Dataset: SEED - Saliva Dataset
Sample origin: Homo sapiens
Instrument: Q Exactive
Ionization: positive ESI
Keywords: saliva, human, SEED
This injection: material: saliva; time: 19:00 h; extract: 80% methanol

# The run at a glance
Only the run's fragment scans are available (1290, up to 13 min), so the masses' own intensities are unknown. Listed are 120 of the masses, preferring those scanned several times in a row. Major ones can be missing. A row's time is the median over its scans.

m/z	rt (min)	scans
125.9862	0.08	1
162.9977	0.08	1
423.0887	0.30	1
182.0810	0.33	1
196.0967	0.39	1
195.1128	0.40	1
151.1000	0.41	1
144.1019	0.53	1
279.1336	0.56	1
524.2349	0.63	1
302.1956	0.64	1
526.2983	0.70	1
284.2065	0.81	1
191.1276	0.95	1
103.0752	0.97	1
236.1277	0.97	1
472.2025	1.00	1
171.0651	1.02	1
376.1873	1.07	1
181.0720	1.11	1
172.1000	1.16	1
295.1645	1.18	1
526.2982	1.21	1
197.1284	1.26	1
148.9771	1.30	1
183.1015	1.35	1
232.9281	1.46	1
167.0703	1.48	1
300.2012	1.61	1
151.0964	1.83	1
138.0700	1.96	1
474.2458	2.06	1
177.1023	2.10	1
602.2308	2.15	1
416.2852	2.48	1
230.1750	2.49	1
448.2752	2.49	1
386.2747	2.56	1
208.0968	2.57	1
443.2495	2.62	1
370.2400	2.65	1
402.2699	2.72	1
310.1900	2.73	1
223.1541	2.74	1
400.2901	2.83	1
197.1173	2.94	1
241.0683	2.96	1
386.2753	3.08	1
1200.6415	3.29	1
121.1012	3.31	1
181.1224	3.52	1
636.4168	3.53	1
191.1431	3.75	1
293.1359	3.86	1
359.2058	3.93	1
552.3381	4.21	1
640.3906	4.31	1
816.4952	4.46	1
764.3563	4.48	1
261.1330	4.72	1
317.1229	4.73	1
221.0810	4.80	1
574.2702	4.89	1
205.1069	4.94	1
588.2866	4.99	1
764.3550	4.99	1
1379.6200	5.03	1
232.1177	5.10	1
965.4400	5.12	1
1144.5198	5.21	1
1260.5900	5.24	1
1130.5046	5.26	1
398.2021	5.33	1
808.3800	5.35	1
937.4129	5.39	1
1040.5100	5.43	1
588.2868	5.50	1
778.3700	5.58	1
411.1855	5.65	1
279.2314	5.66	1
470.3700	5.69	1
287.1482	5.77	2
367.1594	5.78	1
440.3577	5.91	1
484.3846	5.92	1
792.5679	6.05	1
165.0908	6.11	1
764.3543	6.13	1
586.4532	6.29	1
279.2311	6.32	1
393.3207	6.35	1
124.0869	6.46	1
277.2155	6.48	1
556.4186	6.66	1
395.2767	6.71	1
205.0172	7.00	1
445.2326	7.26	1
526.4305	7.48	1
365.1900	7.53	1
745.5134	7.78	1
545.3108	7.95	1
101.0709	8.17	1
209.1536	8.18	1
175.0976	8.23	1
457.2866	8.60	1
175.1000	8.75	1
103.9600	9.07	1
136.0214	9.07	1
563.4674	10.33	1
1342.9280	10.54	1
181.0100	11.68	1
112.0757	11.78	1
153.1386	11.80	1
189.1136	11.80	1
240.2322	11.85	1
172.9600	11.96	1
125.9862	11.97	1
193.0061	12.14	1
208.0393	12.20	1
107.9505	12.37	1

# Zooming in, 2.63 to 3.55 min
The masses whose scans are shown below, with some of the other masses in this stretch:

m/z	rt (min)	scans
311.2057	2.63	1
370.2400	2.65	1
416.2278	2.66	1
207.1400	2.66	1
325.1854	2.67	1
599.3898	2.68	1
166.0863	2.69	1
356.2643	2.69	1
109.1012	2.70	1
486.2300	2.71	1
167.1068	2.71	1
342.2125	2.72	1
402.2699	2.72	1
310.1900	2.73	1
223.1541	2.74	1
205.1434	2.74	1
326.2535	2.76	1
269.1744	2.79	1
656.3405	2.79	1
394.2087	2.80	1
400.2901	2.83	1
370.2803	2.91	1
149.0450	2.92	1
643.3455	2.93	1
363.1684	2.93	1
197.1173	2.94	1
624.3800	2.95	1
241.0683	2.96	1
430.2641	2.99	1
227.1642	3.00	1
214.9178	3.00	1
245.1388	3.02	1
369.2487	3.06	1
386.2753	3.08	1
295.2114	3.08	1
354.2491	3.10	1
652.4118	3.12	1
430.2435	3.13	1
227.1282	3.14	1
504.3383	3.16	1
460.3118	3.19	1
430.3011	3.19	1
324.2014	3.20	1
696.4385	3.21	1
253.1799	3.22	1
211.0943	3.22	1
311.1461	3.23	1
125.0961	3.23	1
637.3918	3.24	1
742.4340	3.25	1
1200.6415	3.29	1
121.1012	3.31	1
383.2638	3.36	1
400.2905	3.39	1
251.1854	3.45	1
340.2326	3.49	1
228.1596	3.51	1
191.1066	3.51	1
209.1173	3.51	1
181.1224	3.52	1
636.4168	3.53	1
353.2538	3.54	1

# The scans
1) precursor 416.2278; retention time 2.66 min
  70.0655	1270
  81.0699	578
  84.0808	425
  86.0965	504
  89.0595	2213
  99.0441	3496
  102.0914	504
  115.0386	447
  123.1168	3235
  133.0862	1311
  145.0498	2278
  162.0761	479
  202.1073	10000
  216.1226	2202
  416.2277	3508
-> C20H34NO8+; most likely C20H33NO8 as [M+H]+. No structure assigned. Confidence 0.91.
Chance of each structure for C20H33NO8 [M+H]+:
- COC(=O)CCC(=O)OC1CC(C)(C)N(CCOC(=O)CCC(=O)O)C(C)(C)C1 (in silico), p=0.21
- other, p=0.79
Assigned peaks:
- m/z 70.0655 C4H8N+
- m/z 81.0699 C6H9+
- m/z 84.0808 C5H10N+
- m/z 86.0965 C5H12N+
- m/z 89.0595 C4H9O2+
- m/z 99.0441 C5H7O2+
- m/z 102.0914 C5H12NO+
- m/z 115.0386 C5H7O3+
- m/z 123.1168 C9H15+
- m/z 133.0862 C6H13O3+
- m/z 145.0498 C6H9O4+
- m/z 162.0761 C6H12NO4+
- m/z 202.1073 C9H16NO4+
- m/z 216.1226 C10H18NO4+
- m/z 416.2277 precursor

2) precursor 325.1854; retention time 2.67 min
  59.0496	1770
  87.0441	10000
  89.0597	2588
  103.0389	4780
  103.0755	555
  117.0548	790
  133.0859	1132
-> C14H29O8+; most likely C14H28O8 as [M+H]+. No structure assigned. Confidence 0.97.
Chance of each structure for C14H28O8 [M+H]+:
- formylmethyl hexaethylene glycol, O=CCOCCOCCOCCOCCOCCOCCO, p=0.18
- CCOC(=O)COCCOCCOCCOCCOCCO, p=0.04
- other, p=0.78
Assigned peaks:
- m/z 59.0496 C3H7O+
- m/z 87.0441 C4H7O2+
- m/z 89.0597 C4H9O2+
- m/z 103.0389 C4H7O3+
- m/z 103.0755 C5H11O2+
- m/z 117.0548 C5H9O3+
- m/z 133.0859 C6H13O3+

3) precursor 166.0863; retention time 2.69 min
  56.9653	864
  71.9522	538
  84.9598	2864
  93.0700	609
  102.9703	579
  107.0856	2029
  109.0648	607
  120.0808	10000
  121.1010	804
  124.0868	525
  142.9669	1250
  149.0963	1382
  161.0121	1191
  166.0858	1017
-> Composition C9H12NO2+; not identified further. Confidence 1.00.
Chance of each structure for C9H8O2 [M+NH4]+:
- Cinnamic acid, O=C(O)C=Cc1ccccc1, p=0.26
- other, p=0.74
Assigned peaks:
- m/z 93.0700 C7H9+ (loss of C2H3NO2)
- m/z 107.0856 C8H11+ (loss of CHNO2)
- m/z 109.0648 C7H9O+ (loss of C2H3NO)
- m/z 120.0808 C8H10N+ (loss of CH2O2)
- m/z 166.0858 precursor

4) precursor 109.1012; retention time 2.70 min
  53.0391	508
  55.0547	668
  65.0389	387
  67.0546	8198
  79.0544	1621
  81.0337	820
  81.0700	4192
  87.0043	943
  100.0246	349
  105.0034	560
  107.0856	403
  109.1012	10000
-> Composition C8H13+; not identified further. May be an in-source fragment. Confidence 1.00.
Assigned peaks:
- m/z 53.0391 C4H5+ (loss of C4H8)
- m/z 55.0547 C4H7+ (loss of C4H6)
- m/z 65.0389 C5H5+ (loss of C3H8)
- m/z 67.0546 C5H7+ (loss of C3H6)
- m/z 79.0544 C6H7+ (loss of C2H6)
- m/z 81.0700 C6H9+ (loss of C2H4)
- m/z 109.1012 precursor

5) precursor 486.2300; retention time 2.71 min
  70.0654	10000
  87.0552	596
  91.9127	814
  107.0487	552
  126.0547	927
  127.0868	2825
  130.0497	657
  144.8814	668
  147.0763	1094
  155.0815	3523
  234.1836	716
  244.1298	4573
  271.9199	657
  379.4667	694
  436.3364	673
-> Ion formula probably C19H32N7O8+. Confidence 0.51.
Chance of each structure for C19H31N7O8 [M+H]+:
- NCC(=O)N1CCCC1C(=O)NC(CCC(N)=O)C(=O)NCC(=O)NC(CCC(N)=O)C(=O)O (in silico), p=0.10
- other, p=0.90
Assigned peaks:
- m/z 70.0654 C4H8N+
- m/z 87.0552 C3H7N2O+
- m/z 107.0487 C7H7O+
- m/z 126.0547 C6H8NO2+
- m/z 127.0868 C6H11N2O+
- m/z 130.0497 C5H8NO3+
- m/z 147.0763 C5H11N2O3+
- m/z 155.0815 C7H11N2O2+

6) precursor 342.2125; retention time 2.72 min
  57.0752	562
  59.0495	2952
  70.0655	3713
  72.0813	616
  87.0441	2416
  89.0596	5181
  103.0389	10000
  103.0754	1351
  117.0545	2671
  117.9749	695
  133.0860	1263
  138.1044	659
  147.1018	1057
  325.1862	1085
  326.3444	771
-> Elutes with scan 2, and together they fit one molecule, C14H28O8, as [M+H]+ there and [M+NH4]+ here. That would make the ion C14H32NO8+.
Assigned peaks:
- m/z 59.0495 C3H7O+
- m/z 87.0441 C4H7O2+
- m/z 89.0596 C4H9O2+
- m/z 103.0389 C4H7O3+
- m/z 103.0754 C5H11O2+
- m/z 117.0545 C5H9O3+
- m/z 133.0860 C6H13O3+
- m/z 147.1018 C7H15O3+
- m/z 325.1862 C14H29O8+ (loss of NH3)

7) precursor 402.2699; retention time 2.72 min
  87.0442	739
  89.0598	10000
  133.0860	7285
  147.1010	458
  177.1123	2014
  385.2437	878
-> C17H40NO9+; most likely C17H36O9 as [M+NH4]+. No structure assigned. Confidence 0.98. Likely class: Organooxygen compounds.
Chance of each structure for C17H36O9 [M+NH4]+:
- COCCOCCOCCOCCOCCOCCOCCOCCO, p=0.23
- OCCOCCOCCOCCCOCCOCCOCCOCCO (in silico), p=0.06
- OCCOCCOCCCOCCOCCOCCOCCOCCO (in silico), p=0.03
- other, p=0.68
Assigned peaks:
- m/z 87.0442 C4H7O2+
- m/z 89.0598 C4H9O2+
- m/z 133.0860 C6H13O3+
- m/z 147.1010 C7H15O3+
- m/z 177.1123 C8H17O4+
- m/z 385.2437 C17H37O9+ (loss of NH3)

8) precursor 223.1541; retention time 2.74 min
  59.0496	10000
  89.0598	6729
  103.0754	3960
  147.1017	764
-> Likely Tetraglyme, COCCOCCOCCOCCOC or a close isomer (C10H22O5, [M+H]+). Confidence 0.72. Likely class: Organooxygen compounds.
Chance of each structure for C10H22O5 [M+H]+:
- Tetraglyme, COCCOCCOCCOCCOC, p=0.20
- CC(O)COC(C)COCCOCCO (in silico), p=0.04
- other, p=0.76
Assigned peaks:
- m/z 59.0496 C3H7O+
- m/z 89.0598 C4H9O2+
- m/z 103.0754 C5H11O2+
- m/z 147.1017 C7H15O3+ (loss of C3H8O2)

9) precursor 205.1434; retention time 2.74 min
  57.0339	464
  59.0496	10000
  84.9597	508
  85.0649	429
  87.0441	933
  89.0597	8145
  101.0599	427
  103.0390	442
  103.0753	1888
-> Comes out with scan 8, and the two masses fit one molecule, C10H22O5, as [M+H]+ there and [M+H-H2O]+ here. That would make the ion C10H21O4+.
Chance of each structure for C10H20O4 [M+H]+:
- 1,4,7,11-tetraoxacyclotetradecane, C1COCCCOCCOCCOC1, p=0.15
- 1,4,8,11-tetraoxacyclotetradecane, C1COCCOCCCOCCOC1, p=0.04
- other, p=0.81
Assigned peaks:
- m/z 57.0339 C3H5O+
- m/z 59.0496 C3H7O+
- m/z 85.0649 C5H9O+
- m/z 87.0441 C4H7O2+
- m/z 89.0597 C4H9O2+
- m/z 101.0599 C5H9O2+
- m/z 103.0390 C4H7O3+
- m/z 103.0753 C5H11O2+

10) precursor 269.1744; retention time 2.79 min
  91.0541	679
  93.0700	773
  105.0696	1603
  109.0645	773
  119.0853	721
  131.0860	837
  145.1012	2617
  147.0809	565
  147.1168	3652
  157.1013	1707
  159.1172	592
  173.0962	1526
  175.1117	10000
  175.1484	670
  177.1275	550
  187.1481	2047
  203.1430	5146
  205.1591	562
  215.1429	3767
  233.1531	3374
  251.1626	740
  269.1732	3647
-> Composition C15H25O4+; not identified further. Confidence 1.00. Likely class: Prenol lipids.
Assigned peaks:
- m/z 91.0541 C7H7+
- m/z 93.0700 C7H9+
- m/z 105.0696 C8H9+
- m/z 109.0645 C7H9O+
- m/z 119.0853 C9H11+
- m/z 131.0860 C10H11+
- m/z 145.1012 C11H13+
- m/z 147.0809 C10H11O+
- m/z 147.1168 C11H15+
- m/z 157.1013 C12H13+
- m/z 159.1172 C12H15+
- m/z 173.0962 C12H13O+
- m/z 175.1117 C12H15O+
- m/z 175.1484 C13H19+ (loss of C2H6O4)
- m/z 177.1275 C12H17O+ (loss of C3H8O3)
- m/z 187.1481 C14H19+
- m/z 203.1430 C14H19O+
- m/z 205.1591 C14H21O+ (loss of CH2O2 + H2O)
- m/z 215.1429 C15H19O+ (loss of 3 H2O)
- m/z 233.1531 C15H21O2+ (loss of 2 H2O)
- m/z 269.1732 precursor

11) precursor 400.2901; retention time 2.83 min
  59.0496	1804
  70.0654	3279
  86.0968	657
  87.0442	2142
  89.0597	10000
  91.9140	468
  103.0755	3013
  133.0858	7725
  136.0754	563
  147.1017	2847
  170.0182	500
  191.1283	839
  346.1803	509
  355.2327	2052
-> Ion formula probably C18H42NO8+. Confidence 0.51.
Assigned peaks:
- m/z 59.0496 C3H7O+
- m/z 87.0442 C4H7O2+
- m/z 89.0597 C4H9O2+
- m/z 103.0755 C5H11O2+
- m/z 133.0858 C6H13O3+
- m/z 147.1017 C7H15O3+
- m/z 191.1283 C9H19O4+
- m/z 355.2327 C16H35O8+ (loss of C2H7N)

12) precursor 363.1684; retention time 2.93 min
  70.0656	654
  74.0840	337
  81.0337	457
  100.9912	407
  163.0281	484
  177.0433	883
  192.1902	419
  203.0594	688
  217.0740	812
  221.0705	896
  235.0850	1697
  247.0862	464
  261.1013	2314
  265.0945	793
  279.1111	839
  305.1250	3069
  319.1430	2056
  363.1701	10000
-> Small ions: 81.0337 C5H5O+, 70.0656 C4H8N+. Possible markers: 70.0656 (proline immonium).

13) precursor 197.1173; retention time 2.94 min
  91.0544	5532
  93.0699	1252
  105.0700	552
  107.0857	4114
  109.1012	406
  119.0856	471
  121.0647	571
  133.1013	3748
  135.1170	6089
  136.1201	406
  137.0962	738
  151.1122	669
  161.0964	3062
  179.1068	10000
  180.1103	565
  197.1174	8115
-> Putatively Loliolide (C11H16O3, [M+H]+): CC1(C)CC(O)CC2(C)OC(=O)C=C12. Compound class: Organoheterocyclic compounds > Benzofurans.
Assigned peaks:
- m/z 91.0544 C7H7+
- m/z 93.0699 C7H9+
- m/z 105.0700 C8H9+ (loss of C3H8O3)
- m/z 107.0857 C8H11+ (loss of C3H6O3)
- m/z 109.1012 C8H13+ (loss of C3H4O3)
- m/z 119.0856 C9H11+ (loss of C2H6O3)
- m/z 121.0647 C8H9O+ (loss of C3H8O2)
- m/z 133.1013 C10H13+ (loss of CH2O2 + H2O)
- m/z 135.1170 C10H15+ (loss of CH2O3)
- m/z 137.0962 C9H13O+ (loss of C2H4O2)
- m/z 151.1122 C10H15O+ (loss of CH2O2)
- m/z 161.0964 C11H13O+ (loss of 2 H2O)
- m/z 179.1068 C11H15O2+ (loss of H2O)
- m/z 197.1174 precursor

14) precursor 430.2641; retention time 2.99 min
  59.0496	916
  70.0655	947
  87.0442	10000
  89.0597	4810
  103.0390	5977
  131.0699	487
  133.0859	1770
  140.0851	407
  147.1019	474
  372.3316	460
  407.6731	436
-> C18H40NO10+; most likely C18H36O10 as [M+NH4]+. No structure assigned. Confidence 0.95.
Chance of each structure for C18H36O10 [M+NH4]+:
- CC(=O)OCCOCCOCCOCCOCCOCCOCCOCCO (in silico), p=0.19
- OCCOCCOCCOC=COCCOCCOCCOCCOCCO, p=0.04
- other, p=0.77
Assigned peaks:
- m/z 59.0496 C3H7O+
- m/z 87.0442 C4H7O2+
- m/z 89.0597 C4H9O2+
- m/z 103.0390 C4H7O3+
- m/z 131.0699 C6H11O3+
- m/z 133.0859 C6H13O3+
- m/z 147.1019 C7H15O3+

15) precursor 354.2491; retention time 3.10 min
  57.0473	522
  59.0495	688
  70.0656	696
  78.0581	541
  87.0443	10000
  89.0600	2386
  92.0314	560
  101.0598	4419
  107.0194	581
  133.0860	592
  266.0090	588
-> C16H36NO7+; most likely C16H32O7 as [M+NH4]+. No structure assigned. Confidence 0.96.
Assigned peaks:
- m/z 59.0495 C3H7O+
- m/z 87.0443 C4H7O2+
- m/z 89.0600 C4H9O2+
- m/z 101.0598 C5H9O2+
- m/z 133.0860 C6H13O3+

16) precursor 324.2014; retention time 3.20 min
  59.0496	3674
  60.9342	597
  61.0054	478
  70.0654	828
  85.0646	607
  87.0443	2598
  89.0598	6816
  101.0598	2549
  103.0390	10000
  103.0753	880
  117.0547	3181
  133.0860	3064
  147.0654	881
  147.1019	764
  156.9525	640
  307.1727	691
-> The ion is best explained as C14H30NO7+.
Assigned peaks:
- m/z 59.0496 C3H7O+
- m/z 85.0646 C5H9O+
- m/z 87.0443 C4H7O2+
- m/z 89.0598 C4H9O2+
- m/z 101.0598 C5H9O2+
- m/z 103.0390 C4H7O3+
- m/z 103.0753 C5H11O2+
- m/z 117.0547 C5H9O3+
- m/z 133.0860 C6H13O3+
- m/z 147.0654 C6H11O4+
- m/z 147.1019 C7H15O3+

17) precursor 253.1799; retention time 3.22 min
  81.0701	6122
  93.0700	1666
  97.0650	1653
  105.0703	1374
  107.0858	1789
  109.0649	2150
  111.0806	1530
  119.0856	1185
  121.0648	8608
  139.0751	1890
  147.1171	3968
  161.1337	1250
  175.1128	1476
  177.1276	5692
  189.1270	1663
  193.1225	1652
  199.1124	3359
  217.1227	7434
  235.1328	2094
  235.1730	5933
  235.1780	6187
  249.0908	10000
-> Composition C15H25O3+; not identified further. Confidence 0.96.
Assigned peaks:
- m/z 81.0701 C6H9+
- m/z 93.0700 C7H9+
- m/z 97.0650 C6H9O+
- m/z 105.0703 C8H9+
- m/z 107.0858 C8H11+
- m/z 109.0649 C7H9O+
- m/z 111.0806 C7H11O+
- m/z 119.0856 C9H11+
- m/z 121.0648 C8H9O+
- m/z 139.0751 C8H11O2+
- m/z 147.1171 C11H15+
- m/z 175.1128 C12H15O+
- m/z 177.1276 C12H17O+ (loss of C3H8O2)
- m/z 189.1270 C13H17O+
- m/z 193.1225 C12H17O2+ (loss of C3H8O)

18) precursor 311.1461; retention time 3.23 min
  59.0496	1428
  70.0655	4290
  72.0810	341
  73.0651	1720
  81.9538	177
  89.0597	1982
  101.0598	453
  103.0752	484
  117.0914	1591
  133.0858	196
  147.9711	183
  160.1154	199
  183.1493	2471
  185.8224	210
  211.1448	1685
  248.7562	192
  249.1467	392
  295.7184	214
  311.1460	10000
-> Small ions: 117.0914 C6H13O2+, 103.0752 C5H11O2+, 101.0598 C5H9O2+, 89.0597 C4H9O2+, 73.0651 C4H9O+, 72.0810 C4H10N+, 70.0655 C4H8N+, 59.0496 C3H7O+. Possible markers: 89.0597 (polyethylene glycol unit), 70.0655 (proline immonium).

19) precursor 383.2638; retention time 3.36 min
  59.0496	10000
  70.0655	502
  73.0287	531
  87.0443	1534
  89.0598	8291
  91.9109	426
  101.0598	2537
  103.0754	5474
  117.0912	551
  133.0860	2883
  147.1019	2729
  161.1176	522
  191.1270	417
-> C18H39O8+; most likely C18H38O8 as [M+H]+. No structure assigned. Confidence 0.92. Likely class: Organooxygen compounds.
Assigned peaks:
- m/z 59.0496 C3H7O+
- m/z 73.0287 C3H5O2+
- m/z 87.0443 C4H7O2+
- m/z 89.0598 C4H9O2+
- m/z 101.0598 C5H9O2+
- m/z 103.0754 C5H11O2+
- m/z 117.0912 C6H13O2+
- m/z 133.0860 C6H13O3+
- m/z 147.1019 C7H15O3+
- m/z 161.1176 C8H17O3+
- m/z 191.1270 C9H19O4+

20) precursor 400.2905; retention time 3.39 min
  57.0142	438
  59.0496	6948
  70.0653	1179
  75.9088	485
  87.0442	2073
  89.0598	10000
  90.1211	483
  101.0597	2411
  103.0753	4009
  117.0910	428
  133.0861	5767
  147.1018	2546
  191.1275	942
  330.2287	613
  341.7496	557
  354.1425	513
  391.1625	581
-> Comes out with scan 19, and the two masses fit one molecule, C18H38O8, as [M+H]+ there and [M+NH4]+ here. So this ion is probably C18H42NO8+.
Assigned peaks:
- m/z 59.0496 C3H7O+
- m/z 87.0442 C4H7O2+
- m/z 89.0598 C4H9O2+
- m/z 101.0597 C5H9O2+
- m/z 103.0753 C5H11O2+
- m/z 117.0910 C6H13O2+
- m/z 133.0861 C6H13O3+
- m/z 147.1018 C7H15O3+
- m/z 191.1275 C9H19O4+
- m/z 330.2287 C17H32NO5+

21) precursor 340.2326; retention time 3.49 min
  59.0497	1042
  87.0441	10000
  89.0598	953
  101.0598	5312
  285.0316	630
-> C15H34NO7+; most likely C15H30O7 as [M+NH4]+. No structure assigned. Confidence 0.98.
Assigned peaks:
- m/z 59.0497 C3H7O+
- m/z 87.0441 C4H7O2+
- m/z 89.0598 C4H9O2+
- m/z 101.0598 C5H9O2+

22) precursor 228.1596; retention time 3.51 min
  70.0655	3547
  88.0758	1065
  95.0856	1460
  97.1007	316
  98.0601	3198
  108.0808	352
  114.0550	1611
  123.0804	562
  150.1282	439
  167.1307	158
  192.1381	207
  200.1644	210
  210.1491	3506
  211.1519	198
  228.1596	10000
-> Composition C12H22NO3+; not identified further. Confidence 0.99.
Assigned peaks:
- m/z 70.0655 C4H8N+
- m/z 88.0758 C4H10NO+
- m/z 95.0856 C7H11+
- m/z 97.1007 C7H13+
- m/z 98.0601 C5H8NO+
- m/z 108.0808 C7H10N+
- m/z 114.0550 C5H8NO2+
- m/z 123.0804 C8H11O+
- m/z 150.1282 C10H16N+ (loss of C2H6O3)
- m/z 192.1381 C12H18NO+ (loss of 2 H2O)
- m/z 200.1644 C11H22NO2+ (loss of CO)
- m/z 210.1491 C12H20NO2+ (loss of H2O)
- m/z 228.1596 precursor

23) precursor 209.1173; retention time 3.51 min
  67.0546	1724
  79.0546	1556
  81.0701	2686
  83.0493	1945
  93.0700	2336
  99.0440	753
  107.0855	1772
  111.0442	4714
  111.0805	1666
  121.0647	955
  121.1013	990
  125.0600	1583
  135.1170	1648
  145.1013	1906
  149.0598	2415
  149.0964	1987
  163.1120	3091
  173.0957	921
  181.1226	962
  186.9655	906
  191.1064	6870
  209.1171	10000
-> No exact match. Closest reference: 5-(6-Methyl-6-hydroxyheptyl)furan-2(5H)-one, CC(C)(O)CCCCCC1C=CC(=O)O1 ([M+H-H2O]+ 195.1380), shifted by +13.9793 (+O -H2). That gives C12H17O3+. The link is tentative.
Assigned peaks:
- m/z 67.0546 C5H7+
- m/z 79.0546 C6H7+
- m/z 81.0701 C6H9+
- m/z 83.0493 C5H7O+
- m/z 93.0700 C7H9+
- m/z 99.0440 C5H7O2+
- m/z 107.0855 C8H11+
- m/z 111.0442 C6H7O2+ (loss of C6H10O)
- m/z 111.0805 C7H11O+ (loss of C5H6O2)
- m/z 121.0647 C8H9O+ (loss of C4H8O2)
- m/z 121.1013 C9H13+ (loss of C3H4O3)
- m/z 125.0600 C7H9O2+ (loss of C5H8O)
- m/z 135.1170 C10H15+ (loss of C2H2O3)
- m/z 149.0598 C9H9O2+ (loss of C3H8O)
- m/z 149.0964 C10H13O+ (loss of C2H4O2)
- m/z 163.1120 C11H15O+ (loss of CH2O2)
- m/z 173.0957 C12H13O+ (loss of 2 H2O)
- m/z 191.1064 C12H15O2+ (loss of H2O)
- m/z 209.1171 precursor

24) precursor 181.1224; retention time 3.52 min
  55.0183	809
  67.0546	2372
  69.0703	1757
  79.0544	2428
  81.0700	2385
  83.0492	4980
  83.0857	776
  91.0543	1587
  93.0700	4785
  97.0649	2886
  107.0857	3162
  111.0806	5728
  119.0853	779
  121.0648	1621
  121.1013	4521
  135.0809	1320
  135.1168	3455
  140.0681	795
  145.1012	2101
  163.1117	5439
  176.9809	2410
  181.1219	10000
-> Composition C11H17O2+; not identified further. Confidence 1.00.
Assigned peaks:
- m/z 55.0183 C3H3O+
- m/z 67.0546 C5H7+
- m/z 69.0703 C5H9+
- m/z 79.0544 C6H7+
- m/z 81.0700 C6H9+
- m/z 83.0492 C5H7O+ (loss of C6H10O)
- m/z 83.0857 C6H11+ (loss of C5H6O2)
- m/z 91.0543 C7H7+ (loss of C4H10O2)
- m/z 93.0700 C7H9+ (loss of C4H8O2)
- m/z 97.0649 C6H9O+ (loss of C5H8O)
- m/z 107.0857 C8H11+ (loss of C3H6O2)
- m/z 111.0806 C7H11O+ (loss of C4H6O)
- m/z 119.0853 C9H11+ (loss of C2H6O2)
- m/z 121.0648 C8H9O+ (loss of C3H8O)
- m/z 121.1013 C9H13+ (loss of C2H4O2)
- m/z 135.0809 C9H11O+ (loss of C2H6O)
- m/z 135.1168 C10H15+ (loss of CH2O2)
- m/z 145.1012 C11H13+ (loss of 2 H2O)
- m/z 163.1117 C11H15O+ (loss of H2O)
- m/z 181.1219 precursor

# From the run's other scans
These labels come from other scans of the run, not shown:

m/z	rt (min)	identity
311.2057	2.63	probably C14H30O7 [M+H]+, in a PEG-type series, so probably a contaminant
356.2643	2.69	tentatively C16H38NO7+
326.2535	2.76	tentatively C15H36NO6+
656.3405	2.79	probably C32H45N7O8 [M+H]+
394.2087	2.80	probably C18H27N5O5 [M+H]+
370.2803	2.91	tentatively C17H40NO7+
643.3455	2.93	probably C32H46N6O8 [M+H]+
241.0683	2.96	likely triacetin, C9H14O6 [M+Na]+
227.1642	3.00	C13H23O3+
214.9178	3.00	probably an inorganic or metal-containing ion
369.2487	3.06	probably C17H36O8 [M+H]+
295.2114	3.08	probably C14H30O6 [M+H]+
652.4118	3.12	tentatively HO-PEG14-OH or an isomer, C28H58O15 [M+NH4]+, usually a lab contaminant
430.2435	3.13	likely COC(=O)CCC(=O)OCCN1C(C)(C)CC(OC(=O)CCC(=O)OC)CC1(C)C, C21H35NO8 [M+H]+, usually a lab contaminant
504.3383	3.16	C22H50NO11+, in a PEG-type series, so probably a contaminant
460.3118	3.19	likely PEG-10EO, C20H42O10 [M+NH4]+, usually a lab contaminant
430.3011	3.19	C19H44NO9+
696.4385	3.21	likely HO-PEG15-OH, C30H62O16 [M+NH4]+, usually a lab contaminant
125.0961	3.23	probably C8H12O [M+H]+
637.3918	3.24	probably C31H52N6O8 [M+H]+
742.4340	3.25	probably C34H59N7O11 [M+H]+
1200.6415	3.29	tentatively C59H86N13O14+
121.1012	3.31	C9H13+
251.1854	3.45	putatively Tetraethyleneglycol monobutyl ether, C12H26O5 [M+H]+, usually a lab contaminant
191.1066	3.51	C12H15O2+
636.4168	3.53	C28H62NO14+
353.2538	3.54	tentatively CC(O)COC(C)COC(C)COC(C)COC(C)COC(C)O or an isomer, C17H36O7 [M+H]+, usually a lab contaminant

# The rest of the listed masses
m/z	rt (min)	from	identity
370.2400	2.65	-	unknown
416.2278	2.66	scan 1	probably C20H33NO8 [M+H]+
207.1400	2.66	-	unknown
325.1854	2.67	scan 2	probably C14H28O8 [M+H]+
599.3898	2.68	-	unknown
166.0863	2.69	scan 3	C9H12NO2+
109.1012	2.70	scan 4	C8H13+
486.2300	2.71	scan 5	tentatively C19H32N7O8+
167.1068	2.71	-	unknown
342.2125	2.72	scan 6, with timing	probably [M+NH4]+ of the molecule that gives 325.1854 (C14H28O8)
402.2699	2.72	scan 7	probably C17H36O9 [M+NH4]+, in a PEG-type series, so probably a contaminant
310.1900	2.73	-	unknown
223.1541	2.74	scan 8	likely Tetraglyme or an isomer, C10H22O5 [M+H]+, usually a lab contaminant
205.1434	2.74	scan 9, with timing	probably [M+H-H2O]+ of the molecule that gives 223.1541 (likely Tetraglyme or an isomer), usually a lab contaminant
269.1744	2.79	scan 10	C15H25O4+
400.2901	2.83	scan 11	tentatively C18H42NO8+
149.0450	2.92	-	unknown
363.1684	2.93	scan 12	unknown
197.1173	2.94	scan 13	putatively Loliolide, C11H16O3 [M+H]+
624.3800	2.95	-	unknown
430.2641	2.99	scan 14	probably C18H36O10 [M+NH4]+
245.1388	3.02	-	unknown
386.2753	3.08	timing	probably [M+NH4]+ of the molecule that gives 369.2487 (C17H36O8)
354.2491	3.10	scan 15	probably C16H32O7 [M+NH4]+
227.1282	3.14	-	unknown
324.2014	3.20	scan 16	C14H30NO7+
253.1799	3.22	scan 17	C15H25O3+
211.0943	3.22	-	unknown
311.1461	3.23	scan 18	unknown
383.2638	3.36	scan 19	probably C18H38O8 [M+H]+
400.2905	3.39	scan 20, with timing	probably [M+NH4]+ of the molecule that gives 383.2638 (C18H38O8)
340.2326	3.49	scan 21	probably C15H30O7 [M+NH4]+
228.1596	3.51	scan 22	C12H22NO3+
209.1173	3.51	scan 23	C12H17O3+
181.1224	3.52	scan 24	C11H17O2+

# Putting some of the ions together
- At 2.67 min, 2 masses probably come from one molecule, C14H28O8: 325.1854 [M+H]+ and 342.2125 [M+NH4]+.
- At 2.74 min, 2 masses probably come from one molecule, likely Tetraglyme or an isomer (C10H22O5), usually a lab contaminant: 223.1541 [M+H]+ and 205.1434 [M+H-H2O]+.
- At 3.06 min, 2 masses probably come from one molecule, C17H36O8: 369.2487 [M+H]+ and 386.2753 [M+NH4]+.
- At 3.36 min, 2 masses probably come from one molecule, C18H38O8: 383.2638 [M+H]+ and 400.2905 [M+NH4]+.